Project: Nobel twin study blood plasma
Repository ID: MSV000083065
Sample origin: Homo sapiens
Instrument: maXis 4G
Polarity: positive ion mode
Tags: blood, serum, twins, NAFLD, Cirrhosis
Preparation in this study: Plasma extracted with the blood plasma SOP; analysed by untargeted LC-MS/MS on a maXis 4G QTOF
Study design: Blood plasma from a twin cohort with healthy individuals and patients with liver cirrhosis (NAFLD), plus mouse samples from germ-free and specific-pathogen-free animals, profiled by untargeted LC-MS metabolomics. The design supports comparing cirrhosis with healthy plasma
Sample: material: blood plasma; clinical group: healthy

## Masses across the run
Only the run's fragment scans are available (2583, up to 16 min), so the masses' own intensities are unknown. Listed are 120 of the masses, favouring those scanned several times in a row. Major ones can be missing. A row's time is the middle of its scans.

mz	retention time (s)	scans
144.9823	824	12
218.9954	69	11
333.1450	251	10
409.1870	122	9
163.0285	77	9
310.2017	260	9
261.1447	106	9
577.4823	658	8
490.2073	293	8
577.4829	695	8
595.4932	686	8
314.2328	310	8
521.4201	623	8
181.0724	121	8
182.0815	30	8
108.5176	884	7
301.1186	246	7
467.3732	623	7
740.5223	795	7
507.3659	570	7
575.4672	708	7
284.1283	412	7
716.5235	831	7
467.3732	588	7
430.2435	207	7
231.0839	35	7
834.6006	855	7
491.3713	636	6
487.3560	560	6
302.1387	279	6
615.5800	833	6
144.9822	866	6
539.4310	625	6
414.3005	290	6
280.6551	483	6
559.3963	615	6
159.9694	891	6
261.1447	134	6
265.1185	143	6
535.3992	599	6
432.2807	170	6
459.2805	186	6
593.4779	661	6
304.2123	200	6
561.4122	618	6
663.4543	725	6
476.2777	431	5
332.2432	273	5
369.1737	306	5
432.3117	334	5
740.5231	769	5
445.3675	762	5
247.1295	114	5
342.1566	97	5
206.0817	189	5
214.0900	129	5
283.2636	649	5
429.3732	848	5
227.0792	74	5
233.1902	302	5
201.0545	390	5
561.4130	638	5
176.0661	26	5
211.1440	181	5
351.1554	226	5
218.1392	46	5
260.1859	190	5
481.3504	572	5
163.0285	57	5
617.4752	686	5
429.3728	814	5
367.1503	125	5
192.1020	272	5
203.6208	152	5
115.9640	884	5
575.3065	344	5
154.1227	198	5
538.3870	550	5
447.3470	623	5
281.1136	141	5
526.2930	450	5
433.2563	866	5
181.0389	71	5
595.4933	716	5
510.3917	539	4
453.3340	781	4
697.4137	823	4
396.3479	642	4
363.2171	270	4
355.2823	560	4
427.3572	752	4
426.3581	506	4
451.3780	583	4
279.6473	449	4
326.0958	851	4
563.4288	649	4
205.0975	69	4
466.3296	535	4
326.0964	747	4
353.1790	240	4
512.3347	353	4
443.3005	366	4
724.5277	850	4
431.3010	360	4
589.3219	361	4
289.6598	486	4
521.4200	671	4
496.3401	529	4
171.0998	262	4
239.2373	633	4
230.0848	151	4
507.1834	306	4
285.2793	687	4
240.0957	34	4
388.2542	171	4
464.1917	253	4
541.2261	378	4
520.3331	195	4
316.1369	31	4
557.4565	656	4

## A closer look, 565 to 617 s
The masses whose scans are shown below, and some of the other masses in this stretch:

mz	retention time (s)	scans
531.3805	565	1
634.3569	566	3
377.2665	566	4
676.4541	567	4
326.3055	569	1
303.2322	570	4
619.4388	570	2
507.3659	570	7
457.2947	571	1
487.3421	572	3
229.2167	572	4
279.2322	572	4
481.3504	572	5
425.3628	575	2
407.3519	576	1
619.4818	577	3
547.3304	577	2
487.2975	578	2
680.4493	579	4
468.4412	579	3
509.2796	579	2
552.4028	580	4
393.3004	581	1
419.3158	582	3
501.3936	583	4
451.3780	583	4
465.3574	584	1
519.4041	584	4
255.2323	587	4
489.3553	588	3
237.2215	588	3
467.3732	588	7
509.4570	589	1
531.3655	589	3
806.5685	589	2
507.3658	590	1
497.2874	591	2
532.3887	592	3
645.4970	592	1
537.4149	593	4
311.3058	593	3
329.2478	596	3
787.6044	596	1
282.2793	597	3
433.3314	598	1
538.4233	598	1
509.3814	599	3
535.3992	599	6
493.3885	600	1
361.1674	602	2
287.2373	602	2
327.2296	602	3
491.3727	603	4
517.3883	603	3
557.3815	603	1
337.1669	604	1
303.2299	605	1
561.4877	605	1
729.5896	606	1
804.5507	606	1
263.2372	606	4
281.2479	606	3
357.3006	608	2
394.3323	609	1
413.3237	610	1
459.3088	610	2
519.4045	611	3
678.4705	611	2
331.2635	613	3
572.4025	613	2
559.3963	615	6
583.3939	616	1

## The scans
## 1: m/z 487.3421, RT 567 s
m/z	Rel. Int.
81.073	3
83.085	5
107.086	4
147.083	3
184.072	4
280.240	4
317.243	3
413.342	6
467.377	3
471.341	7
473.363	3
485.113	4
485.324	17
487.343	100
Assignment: Tentative composition C30H47O5+.

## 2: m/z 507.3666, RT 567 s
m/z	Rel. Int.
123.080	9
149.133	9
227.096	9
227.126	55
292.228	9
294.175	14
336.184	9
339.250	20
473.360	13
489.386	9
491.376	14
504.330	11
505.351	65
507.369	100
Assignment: Small ions: 149.133 C11H17+, 123.080 C8H11O+.

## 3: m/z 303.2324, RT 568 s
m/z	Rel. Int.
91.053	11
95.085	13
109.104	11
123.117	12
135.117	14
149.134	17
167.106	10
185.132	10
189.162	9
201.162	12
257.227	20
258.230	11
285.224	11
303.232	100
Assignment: Composition C20H31O2+; not identified further.

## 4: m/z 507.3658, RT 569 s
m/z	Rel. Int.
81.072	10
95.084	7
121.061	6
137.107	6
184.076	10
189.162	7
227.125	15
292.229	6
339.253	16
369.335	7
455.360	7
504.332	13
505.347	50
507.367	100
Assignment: Tentative composition C28H52NaO6+. This scan alone may not settle the call.

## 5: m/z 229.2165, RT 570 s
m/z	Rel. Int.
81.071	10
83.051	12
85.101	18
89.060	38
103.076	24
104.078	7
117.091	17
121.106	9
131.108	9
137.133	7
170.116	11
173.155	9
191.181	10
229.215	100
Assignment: C14H29O2+; most likely C14H28O2 as [M+H]+. No structure assigned.

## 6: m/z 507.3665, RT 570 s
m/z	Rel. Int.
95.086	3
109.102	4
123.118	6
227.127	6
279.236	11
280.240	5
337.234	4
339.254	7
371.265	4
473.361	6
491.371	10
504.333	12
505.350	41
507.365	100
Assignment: Tentative composition C28H52NaO6+. This scan alone may not settle the call.

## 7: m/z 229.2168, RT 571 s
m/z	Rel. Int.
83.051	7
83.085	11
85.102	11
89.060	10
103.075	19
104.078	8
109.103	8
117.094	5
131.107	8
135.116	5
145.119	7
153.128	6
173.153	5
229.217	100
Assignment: Composition C14H29O2+; not identified further. This scan alone may not settle the call.

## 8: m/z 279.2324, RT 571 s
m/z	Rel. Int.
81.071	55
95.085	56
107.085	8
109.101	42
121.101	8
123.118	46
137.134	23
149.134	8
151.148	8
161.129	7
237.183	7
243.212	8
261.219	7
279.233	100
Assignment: Composition C18H31O2+; not identified further. This scan alone may not settle the call.
Peak formulas, by exact mass:
- m/z 81.071 C6H9+
- m/z 95.085 C7H11+
- m/z 107.085 C8H11+
- m/z 109.101 C8H13+
- m/z 121.101 C9H13+
- m/z 123.118 C9H15+
- m/z 151.148 C11H19+
- m/z 243.212 C18H27+ (loss of 2 H2O)
- m/z 279.233 C18H31O2+ precursor

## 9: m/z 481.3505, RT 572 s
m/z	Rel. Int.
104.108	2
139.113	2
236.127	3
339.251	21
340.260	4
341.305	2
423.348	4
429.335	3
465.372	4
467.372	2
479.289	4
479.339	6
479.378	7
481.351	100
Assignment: C26H50NaO6+; most likely C26H50O6 as [M+Na]+. No structure assigned. This scan alone may not settle the call.
Peak formulas, by exact mass:
- m/z 339.251 C18H36NaO4+
- m/z 341.305 C21H41O3+
- m/z 423.348 C26H47O4+
- m/z 481.351 C26H50NaO6+ precursor

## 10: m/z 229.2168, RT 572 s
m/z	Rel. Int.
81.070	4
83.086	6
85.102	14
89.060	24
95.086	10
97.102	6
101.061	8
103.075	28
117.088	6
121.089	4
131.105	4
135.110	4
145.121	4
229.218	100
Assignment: C14H29O2+; most likely C14H28O2 as [M+H]+. No structure assigned. Class: Fatty Acyls. This scan alone may not settle the call.
Peak formulas, by exact mass:
- m/z 81.070 C6H9+
- m/z 83.086 C6H11+
- m/z 85.102 C6H13+
- m/z 95.086 C7H11+
- m/z 97.102 C7H13+
- m/z 103.075 C5H11O2+
- m/z 229.218 C14H29O2+ precursor
Candidates for C14H28O2 [M+H]+, with the chance of each:
- Ethyl dodecanoate, CCCCCCCCCCCC(=O)OCC: 0.07
- Myristic acid, CCCCCCCCCCCCCC(=O)O: 0.07
- something else: 0.86

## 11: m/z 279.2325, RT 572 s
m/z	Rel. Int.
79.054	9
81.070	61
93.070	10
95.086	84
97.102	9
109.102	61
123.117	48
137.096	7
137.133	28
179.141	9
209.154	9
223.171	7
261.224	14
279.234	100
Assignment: Likely the lipid FA 18:3 (C18H30O2, [M+H]+).
Peak formulas, by exact mass:
- m/z 79.054 C6H7+
- m/z 81.070 C6H9+
- m/z 93.070 C7H9+
- m/z 95.086 C7H11+
- m/z 109.102 C8H13+
- m/z 123.117 C9H15+
- m/z 137.096 C9H13O+
- m/z 137.133 C10H17+
- m/z 209.154 C13H21O2+ (loss of C5H10)
- m/z 279.234 C18H31O2+ precursor

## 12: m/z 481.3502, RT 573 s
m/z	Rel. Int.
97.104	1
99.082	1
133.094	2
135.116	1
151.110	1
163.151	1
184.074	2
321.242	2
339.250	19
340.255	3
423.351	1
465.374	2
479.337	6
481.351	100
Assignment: C26H50NaO6+; most likely C26H50O6 as [M+Na]+. No structure assigned. This scan alone may not settle the call.
Peak formulas, by exact mass:
- m/z 135.116 C10H15+
- m/z 151.110 C8H16NaO+
- m/z 339.250 C18H36NaO4+
- m/z 481.351 C26H50NaO6+ precursor

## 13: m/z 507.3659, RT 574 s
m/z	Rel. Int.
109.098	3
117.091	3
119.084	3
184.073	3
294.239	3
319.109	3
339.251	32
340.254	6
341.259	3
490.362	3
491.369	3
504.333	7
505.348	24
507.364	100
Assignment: Tentative composition C28H52NaO6+.

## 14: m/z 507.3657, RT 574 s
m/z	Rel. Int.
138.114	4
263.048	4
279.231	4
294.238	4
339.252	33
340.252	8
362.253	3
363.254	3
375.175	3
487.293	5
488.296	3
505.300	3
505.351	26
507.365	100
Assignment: Tentative composition C28H52NaO6+.

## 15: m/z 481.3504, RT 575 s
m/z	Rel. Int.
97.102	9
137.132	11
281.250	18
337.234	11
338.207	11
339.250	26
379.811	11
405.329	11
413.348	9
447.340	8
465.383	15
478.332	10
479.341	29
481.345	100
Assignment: Not annotated.

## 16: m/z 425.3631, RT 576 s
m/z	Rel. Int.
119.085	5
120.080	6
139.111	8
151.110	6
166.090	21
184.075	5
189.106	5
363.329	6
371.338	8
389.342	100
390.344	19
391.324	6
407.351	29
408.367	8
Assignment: C26H49O4+; most likely C26H48O4 as [M+H]+. No structure assigned.
Peak formulas, by exact mass:
- m/z 119.085 C9H11+
- m/z 139.111 C9H15O+
- m/z 389.342 C26H45O2+ (loss of 2 H2O)

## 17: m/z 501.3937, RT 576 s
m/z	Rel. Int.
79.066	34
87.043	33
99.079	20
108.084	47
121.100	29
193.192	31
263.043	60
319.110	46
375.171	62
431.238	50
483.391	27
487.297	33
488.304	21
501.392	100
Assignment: Tentative composition C32H53O4+. Some main peaks are unassigned, so the spectrum may be mixed.

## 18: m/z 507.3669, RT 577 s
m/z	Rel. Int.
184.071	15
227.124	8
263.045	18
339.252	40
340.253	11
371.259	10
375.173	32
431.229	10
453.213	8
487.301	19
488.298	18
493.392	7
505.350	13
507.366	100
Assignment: No annotation.

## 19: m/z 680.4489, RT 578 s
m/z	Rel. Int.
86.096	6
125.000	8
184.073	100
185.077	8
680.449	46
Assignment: Composition C34H67NO10P+; not identified further. Class: Glycerophospholipids.
Peak formulas, by exact mass:
- m/z 86.096 C5H12N+
- m/z 125.000 C2H6O4P+
- m/z 184.073 C5H15NO4P+

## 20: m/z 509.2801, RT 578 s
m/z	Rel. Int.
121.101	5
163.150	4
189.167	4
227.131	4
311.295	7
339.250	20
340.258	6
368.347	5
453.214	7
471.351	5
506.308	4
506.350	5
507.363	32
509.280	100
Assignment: Tentative composition C29H43NaO4P+. Another ion of the same compound would help confirm this.

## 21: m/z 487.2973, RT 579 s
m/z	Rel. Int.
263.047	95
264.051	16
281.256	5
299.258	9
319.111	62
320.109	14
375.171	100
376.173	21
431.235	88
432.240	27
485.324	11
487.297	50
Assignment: [M+H]+ of C29H43O4P; best candidate, uncertain: CC(C)(C)c1cc2c(c(C(C)(C)C)c1)OP(=O)(O)Oc1c(cc(C(C)(C)C)cc1C(C)(C)C)C2. Class: Organic phosphoric acids and derivatives.
Peak formulas, by exact mass:
- m/z 263.047 C13H12O4P+
- m/z 375.171 C21H28O4P+
- m/z 431.235 C25H36O4P+ (loss of C4H8)
- m/z 487.297 C29H44O4P+ precursor
Candidates for C29H43O4P [M+H]+, with the chance of each:
- CC(C)(C)c1cc2c(c(C(C)(C)C)c1)OP(=O)(O)Oc1c(cc(C(C)(C)C)cc1C(C)(C)C)C2: 0.55
- COP1(=O)Oc2c(cc(C(C)(C)C)cc2C(C)(C)C)-c2cc(C(C)(C)C)cc(C(C)(C)C)c2O1: 0.03
- CC(C)(C)c1cc(C(C)(C)C)c2cc1Cc1cc(c(C(C)(C)C)cc1C(C)(C)C)OP(=O)(O)O2: 0.03
- something else: 0.39

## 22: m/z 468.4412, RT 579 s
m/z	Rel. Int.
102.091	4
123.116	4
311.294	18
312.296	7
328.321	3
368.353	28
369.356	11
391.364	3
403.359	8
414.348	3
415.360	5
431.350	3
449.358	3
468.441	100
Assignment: Tentative composition C29H58NO3+.
Peak formulas, by exact mass:
- m/z 102.091 C5H12NO+
- m/z 311.294 C20H39O2+
- m/z 328.321 C20H42NO2+
- m/z 368.353 C23H46NO2+
- m/z 468.441 C29H58NO3+ precursor

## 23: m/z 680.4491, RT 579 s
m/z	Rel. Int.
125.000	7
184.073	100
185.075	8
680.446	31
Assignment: C34H67NO10P+; most likely C34H66NO10P as [M+H]+. No structure assigned. Class: Glycerophospholipids.
Peak formulas, by exact mass:
- m/z 125.000 C2H6O4P+
- m/z 184.073 C5H15NO4P+
- m/z 680.446 C34H67NO10P+ precursor

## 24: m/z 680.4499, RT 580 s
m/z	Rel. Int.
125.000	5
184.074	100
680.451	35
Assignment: A weak lead: PC 26:1;O2, C34H66NO10P, [M+H]+. This scan alone may not settle the call.
Peak formulas, by exact mass:
- m/z 125.000 C2H6O4P+
- m/z 184.074 C5H15NO4P+
- m/z 680.451 C34H67NO10P+ precursor

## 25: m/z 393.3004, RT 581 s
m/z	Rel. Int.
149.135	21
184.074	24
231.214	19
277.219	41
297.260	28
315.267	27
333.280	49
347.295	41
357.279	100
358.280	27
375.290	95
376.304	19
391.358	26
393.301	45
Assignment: Composition C24H41O4+; not identified further.
Peak formulas, by exact mass:
- m/z 333.280 C22H37O2+ (loss of C2H4O2)
- m/z 347.295 C23H39O2+ (loss of CH2O2)
- m/z 357.279 C24H37O2+ (loss of 2 H2O)
- m/z 375.290 C24H39O3+ (loss of H2O)
- m/z 393.301 C24H41O4+ precursor
Candidates, with the chance of each:
- Mycaperoxide H, CC(C(=O)O)C1CCC(C)(CCC2(C)C3=CCCC(C)(C)C3CCC2C)OO1 as [M+H]+: 0.32
- CC(C(=O)O)C1CCC(C)(CCC2(O)C(C)CCC3C(C)(C)CCCC32C)OO1 as [M+H-H2O]+: 0.05
- something else: 0.63

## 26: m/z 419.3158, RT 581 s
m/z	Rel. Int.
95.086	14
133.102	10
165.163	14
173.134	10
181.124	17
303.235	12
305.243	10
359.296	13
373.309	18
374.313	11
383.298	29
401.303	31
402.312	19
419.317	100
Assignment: Tentative composition C26H43O4+.

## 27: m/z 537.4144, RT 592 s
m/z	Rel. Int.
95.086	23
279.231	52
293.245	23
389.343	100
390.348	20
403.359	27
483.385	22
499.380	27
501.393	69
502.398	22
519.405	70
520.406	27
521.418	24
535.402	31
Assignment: Tentative composition C32H57O6+.
Peak formulas, by exact mass:
- m/z 95.086 C7H11+
- m/z 279.231 C18H31O2+
- m/z 389.343 C26H45O2+
- m/z 403.359 C27H47O2+
- m/z 483.385 C32H51O3+ (loss of 3 H2O)
- m/z 501.393 C32H53O4+ (loss of 2 H2O)
- m/z 519.405 C32H55O5+ (loss of H2O)
Candidates for C32H56O6 [M+H]+, with the chance of each:
- CCOC(=O)CCC1(C)C(C(C)(O)CO)CCC2(C)C1CCC1C(C3(C)CCC(C(C)(C)O)O3)CCC12C: 0.15
- something else: 0.85

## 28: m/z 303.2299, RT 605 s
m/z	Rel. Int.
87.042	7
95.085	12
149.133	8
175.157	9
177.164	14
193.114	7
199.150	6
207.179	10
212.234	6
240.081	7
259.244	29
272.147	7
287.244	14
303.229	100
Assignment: Tentative composition C18H32NaO2+. This scan alone may not settle the call.

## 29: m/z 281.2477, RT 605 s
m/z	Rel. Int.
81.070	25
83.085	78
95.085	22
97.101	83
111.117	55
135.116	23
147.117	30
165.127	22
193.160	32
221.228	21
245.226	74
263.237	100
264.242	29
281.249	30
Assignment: C18H33O2+; most likely C18H32O2 as [M+H]+. No structure assigned. Class: Fatty Acyls.
Peak formulas, by exact mass:
- m/z 81.070 C6H9+
- m/z 83.085 C6H11+
- m/z 95.085 C7H11+
- m/z 97.101 C7H13+
- m/z 111.117 C8H15+
- m/z 147.117 C11H15+
- m/z 165.127 C11H17O+
- m/z 245.226 C18H29+ (loss of 2 H2O)
- m/z 263.237 C18H31O+ (loss of H2O)
- m/z 281.249 C18H33O2+ precursor

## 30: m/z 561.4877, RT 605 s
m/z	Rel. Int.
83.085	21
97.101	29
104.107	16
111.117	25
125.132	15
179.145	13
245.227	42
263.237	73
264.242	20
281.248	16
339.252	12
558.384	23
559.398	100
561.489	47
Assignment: Elutes with scan 29, and the two masses fit one molecule, C18H32O2, as [M+H]+ there and [2M+H]+ here. The ion is then C36H65O4+.
Peak formulas, by exact mass:
- m/z 83.085 C6H11+
- m/z 97.101 C7H13+
- m/z 111.117 C8H15+
- m/z 125.132 C9H17+
- m/z 245.227 C18H29+
- m/z 263.237 C18H31O+
- m/z 281.248 C18H33O2+
- m/z 561.489 C36H65O4+ precursor

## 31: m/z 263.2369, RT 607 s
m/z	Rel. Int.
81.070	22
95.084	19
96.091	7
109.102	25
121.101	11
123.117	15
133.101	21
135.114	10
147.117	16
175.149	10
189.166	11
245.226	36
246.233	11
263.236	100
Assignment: Appears at about the same time as scan 29, and together they fit one molecule, C18H32O2, as [M+H]+ there and [M+H-H2O]+ here. So this ion is probably C18H31O+.
Peak formulas, by exact mass:
- m/z 81.070 C6H9+
- m/z 109.102 C8H13+
- m/z 121.101 C9H13+
- m/z 123.117 C9H15+
- m/z 133.101 C10H13+
- m/z 147.117 C11H15+
- m/z 175.149 C13H19+ (loss of C5H12O)
- m/z 245.226 C18H29+ (loss of H2O)
- m/z 263.236 C18H31O+ precursor

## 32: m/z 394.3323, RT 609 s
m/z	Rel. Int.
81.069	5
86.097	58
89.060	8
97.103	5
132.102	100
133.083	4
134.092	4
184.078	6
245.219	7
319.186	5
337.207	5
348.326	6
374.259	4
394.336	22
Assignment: A weak lead: FA 18:2 amide of leucine, C24H43NO3, [M+H]+. This scan alone may not settle the call.
Peak formulas, by exact mass:
- m/z 81.069 C6H9+
- m/z 86.097 C5H12N+
- m/z 132.102 C6H14NO2+
- m/z 348.326 C23H42NO+ (loss of CH2O2)
- m/z 394.336 C24H44NO3+ precursor

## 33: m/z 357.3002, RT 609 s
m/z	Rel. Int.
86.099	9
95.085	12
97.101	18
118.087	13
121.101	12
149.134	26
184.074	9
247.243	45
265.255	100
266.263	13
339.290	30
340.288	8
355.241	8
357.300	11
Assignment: Composition C21H41O4+; not identified further.
Peak formulas, by exact mass:
- m/z 95.085 C7H11+
- m/z 97.101 C7H13+
- m/z 121.101 C9H13+
- m/z 149.134 C11H17+
- m/z 247.243 C18H31+
- m/z 339.290 C21H39O3+ (loss of H2O)
- m/z 357.300 C21H41O4+ precursor

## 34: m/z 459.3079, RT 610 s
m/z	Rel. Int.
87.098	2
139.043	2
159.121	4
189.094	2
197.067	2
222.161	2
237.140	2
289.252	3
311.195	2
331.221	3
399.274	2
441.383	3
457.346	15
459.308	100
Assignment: Not annotated.

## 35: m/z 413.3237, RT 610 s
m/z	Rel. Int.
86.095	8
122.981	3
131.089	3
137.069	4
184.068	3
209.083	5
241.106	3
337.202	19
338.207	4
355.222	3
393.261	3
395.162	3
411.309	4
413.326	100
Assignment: Unassigned.

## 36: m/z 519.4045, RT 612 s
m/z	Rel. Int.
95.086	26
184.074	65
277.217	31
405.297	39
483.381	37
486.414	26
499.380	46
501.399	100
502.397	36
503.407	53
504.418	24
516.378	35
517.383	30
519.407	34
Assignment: Small ions: 95.086 C7H11+.

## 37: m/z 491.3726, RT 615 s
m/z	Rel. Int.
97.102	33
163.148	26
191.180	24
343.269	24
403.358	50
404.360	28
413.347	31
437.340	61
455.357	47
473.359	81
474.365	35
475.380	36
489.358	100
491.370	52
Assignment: Precursor loses 3 H2O to 437.340. Small ions: 163.148 C12H19+.

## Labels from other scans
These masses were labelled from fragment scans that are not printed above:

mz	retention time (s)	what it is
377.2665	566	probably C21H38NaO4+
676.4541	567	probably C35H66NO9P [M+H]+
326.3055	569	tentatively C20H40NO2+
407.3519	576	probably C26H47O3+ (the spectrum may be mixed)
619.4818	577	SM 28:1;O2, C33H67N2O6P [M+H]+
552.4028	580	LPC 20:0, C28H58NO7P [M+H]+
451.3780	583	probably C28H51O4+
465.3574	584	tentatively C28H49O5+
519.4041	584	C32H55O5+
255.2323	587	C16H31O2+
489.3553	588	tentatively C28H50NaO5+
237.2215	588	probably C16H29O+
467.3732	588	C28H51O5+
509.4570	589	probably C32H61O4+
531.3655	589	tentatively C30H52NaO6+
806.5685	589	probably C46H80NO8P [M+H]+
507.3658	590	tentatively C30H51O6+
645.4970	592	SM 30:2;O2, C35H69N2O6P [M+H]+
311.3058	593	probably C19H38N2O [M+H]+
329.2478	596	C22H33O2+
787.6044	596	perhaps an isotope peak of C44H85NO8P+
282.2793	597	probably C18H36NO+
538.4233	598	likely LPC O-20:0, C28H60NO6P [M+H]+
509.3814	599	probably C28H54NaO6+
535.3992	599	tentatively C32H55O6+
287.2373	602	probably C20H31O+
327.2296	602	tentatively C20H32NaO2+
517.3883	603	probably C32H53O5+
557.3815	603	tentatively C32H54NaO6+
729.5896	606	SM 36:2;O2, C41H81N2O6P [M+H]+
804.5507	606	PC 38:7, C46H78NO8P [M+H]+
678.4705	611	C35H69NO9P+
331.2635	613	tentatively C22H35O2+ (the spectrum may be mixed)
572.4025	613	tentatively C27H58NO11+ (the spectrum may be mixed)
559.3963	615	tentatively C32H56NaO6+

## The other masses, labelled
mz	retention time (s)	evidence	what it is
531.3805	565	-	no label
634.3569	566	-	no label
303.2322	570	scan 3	probably C20H31O2+
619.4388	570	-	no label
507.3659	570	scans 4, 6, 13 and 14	tentatively C28H52NaO6+
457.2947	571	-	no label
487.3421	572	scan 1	tentatively C30H47O5+
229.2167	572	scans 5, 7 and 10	probably C14H28O2 [M+H]+
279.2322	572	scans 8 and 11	likely FA 18:3, C18H30O2 [M+H]+
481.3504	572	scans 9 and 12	probably C26H50O6 [M+Na]+
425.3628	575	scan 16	probably C26H48O4 [M+H]+
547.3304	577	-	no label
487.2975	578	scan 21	tentatively CC(C)(C)c1cc2c(c(C(C)(C)C)c1)OP(=O)(O)Oc1c(cc(C(C)(C)C)cc1C(C)(C)C)C2, C29H43O4P [M+H]+, usually a lab contaminant
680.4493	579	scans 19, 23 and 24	tentatively PC 26:1;O2, C34H66NO10P [M+H]+
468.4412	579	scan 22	tentatively C29H58NO3+
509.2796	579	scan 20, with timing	probably [M+Na]+ of the molecule that gives 487.2975 (C29H43O4P), usually a lab contaminant
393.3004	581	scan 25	C24H41O4+
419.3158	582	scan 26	tentatively C26H43O4+
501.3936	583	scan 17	tentatively C32H53O4+ (the spectrum may be mixed)
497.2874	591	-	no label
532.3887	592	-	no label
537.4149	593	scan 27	tentatively C32H57O6+
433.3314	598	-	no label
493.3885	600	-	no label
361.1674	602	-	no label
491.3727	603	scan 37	no label
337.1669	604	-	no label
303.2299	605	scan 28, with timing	probably [M+Na]+ of the molecule that gives 281.2479 (C18H32O2)
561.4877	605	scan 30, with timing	probably [2M+H]+ of the molecule that gives 281.2479 (C18H32O2)
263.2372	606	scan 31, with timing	probably [M+H-H2O]+ of the molecule that gives 281.2479 (C18H32O2)
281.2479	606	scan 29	probably C18H32O2 [M+H]+
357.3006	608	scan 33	C21H41O4+
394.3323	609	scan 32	tentatively FA 18:2 amide of leucine, C24H43NO3 [M+H]+
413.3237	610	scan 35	no label
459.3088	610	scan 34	no label
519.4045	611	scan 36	no label
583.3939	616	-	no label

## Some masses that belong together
- At 578 s, 2 masses probably come from one molecule, tentatively CC(C)(C)c1cc2c(c(C(C)(C)C)c1)OP(=O)(O)Oc1c(cc(C(C)(C)C)cc1C(C)(C)C)C2 (C29H43O4P), usually a lab contaminant: 487.2975 [M+H]+ and 509.2796 [M+Na]+.
- At 606 s, 4 masses probably come from one molecule, C18H32O2: 281.2479 [M+H]+, 303.2299 [M+Na]+, 263.2372 [M+H-H2O]+ and 561.4877 [2M+H]+.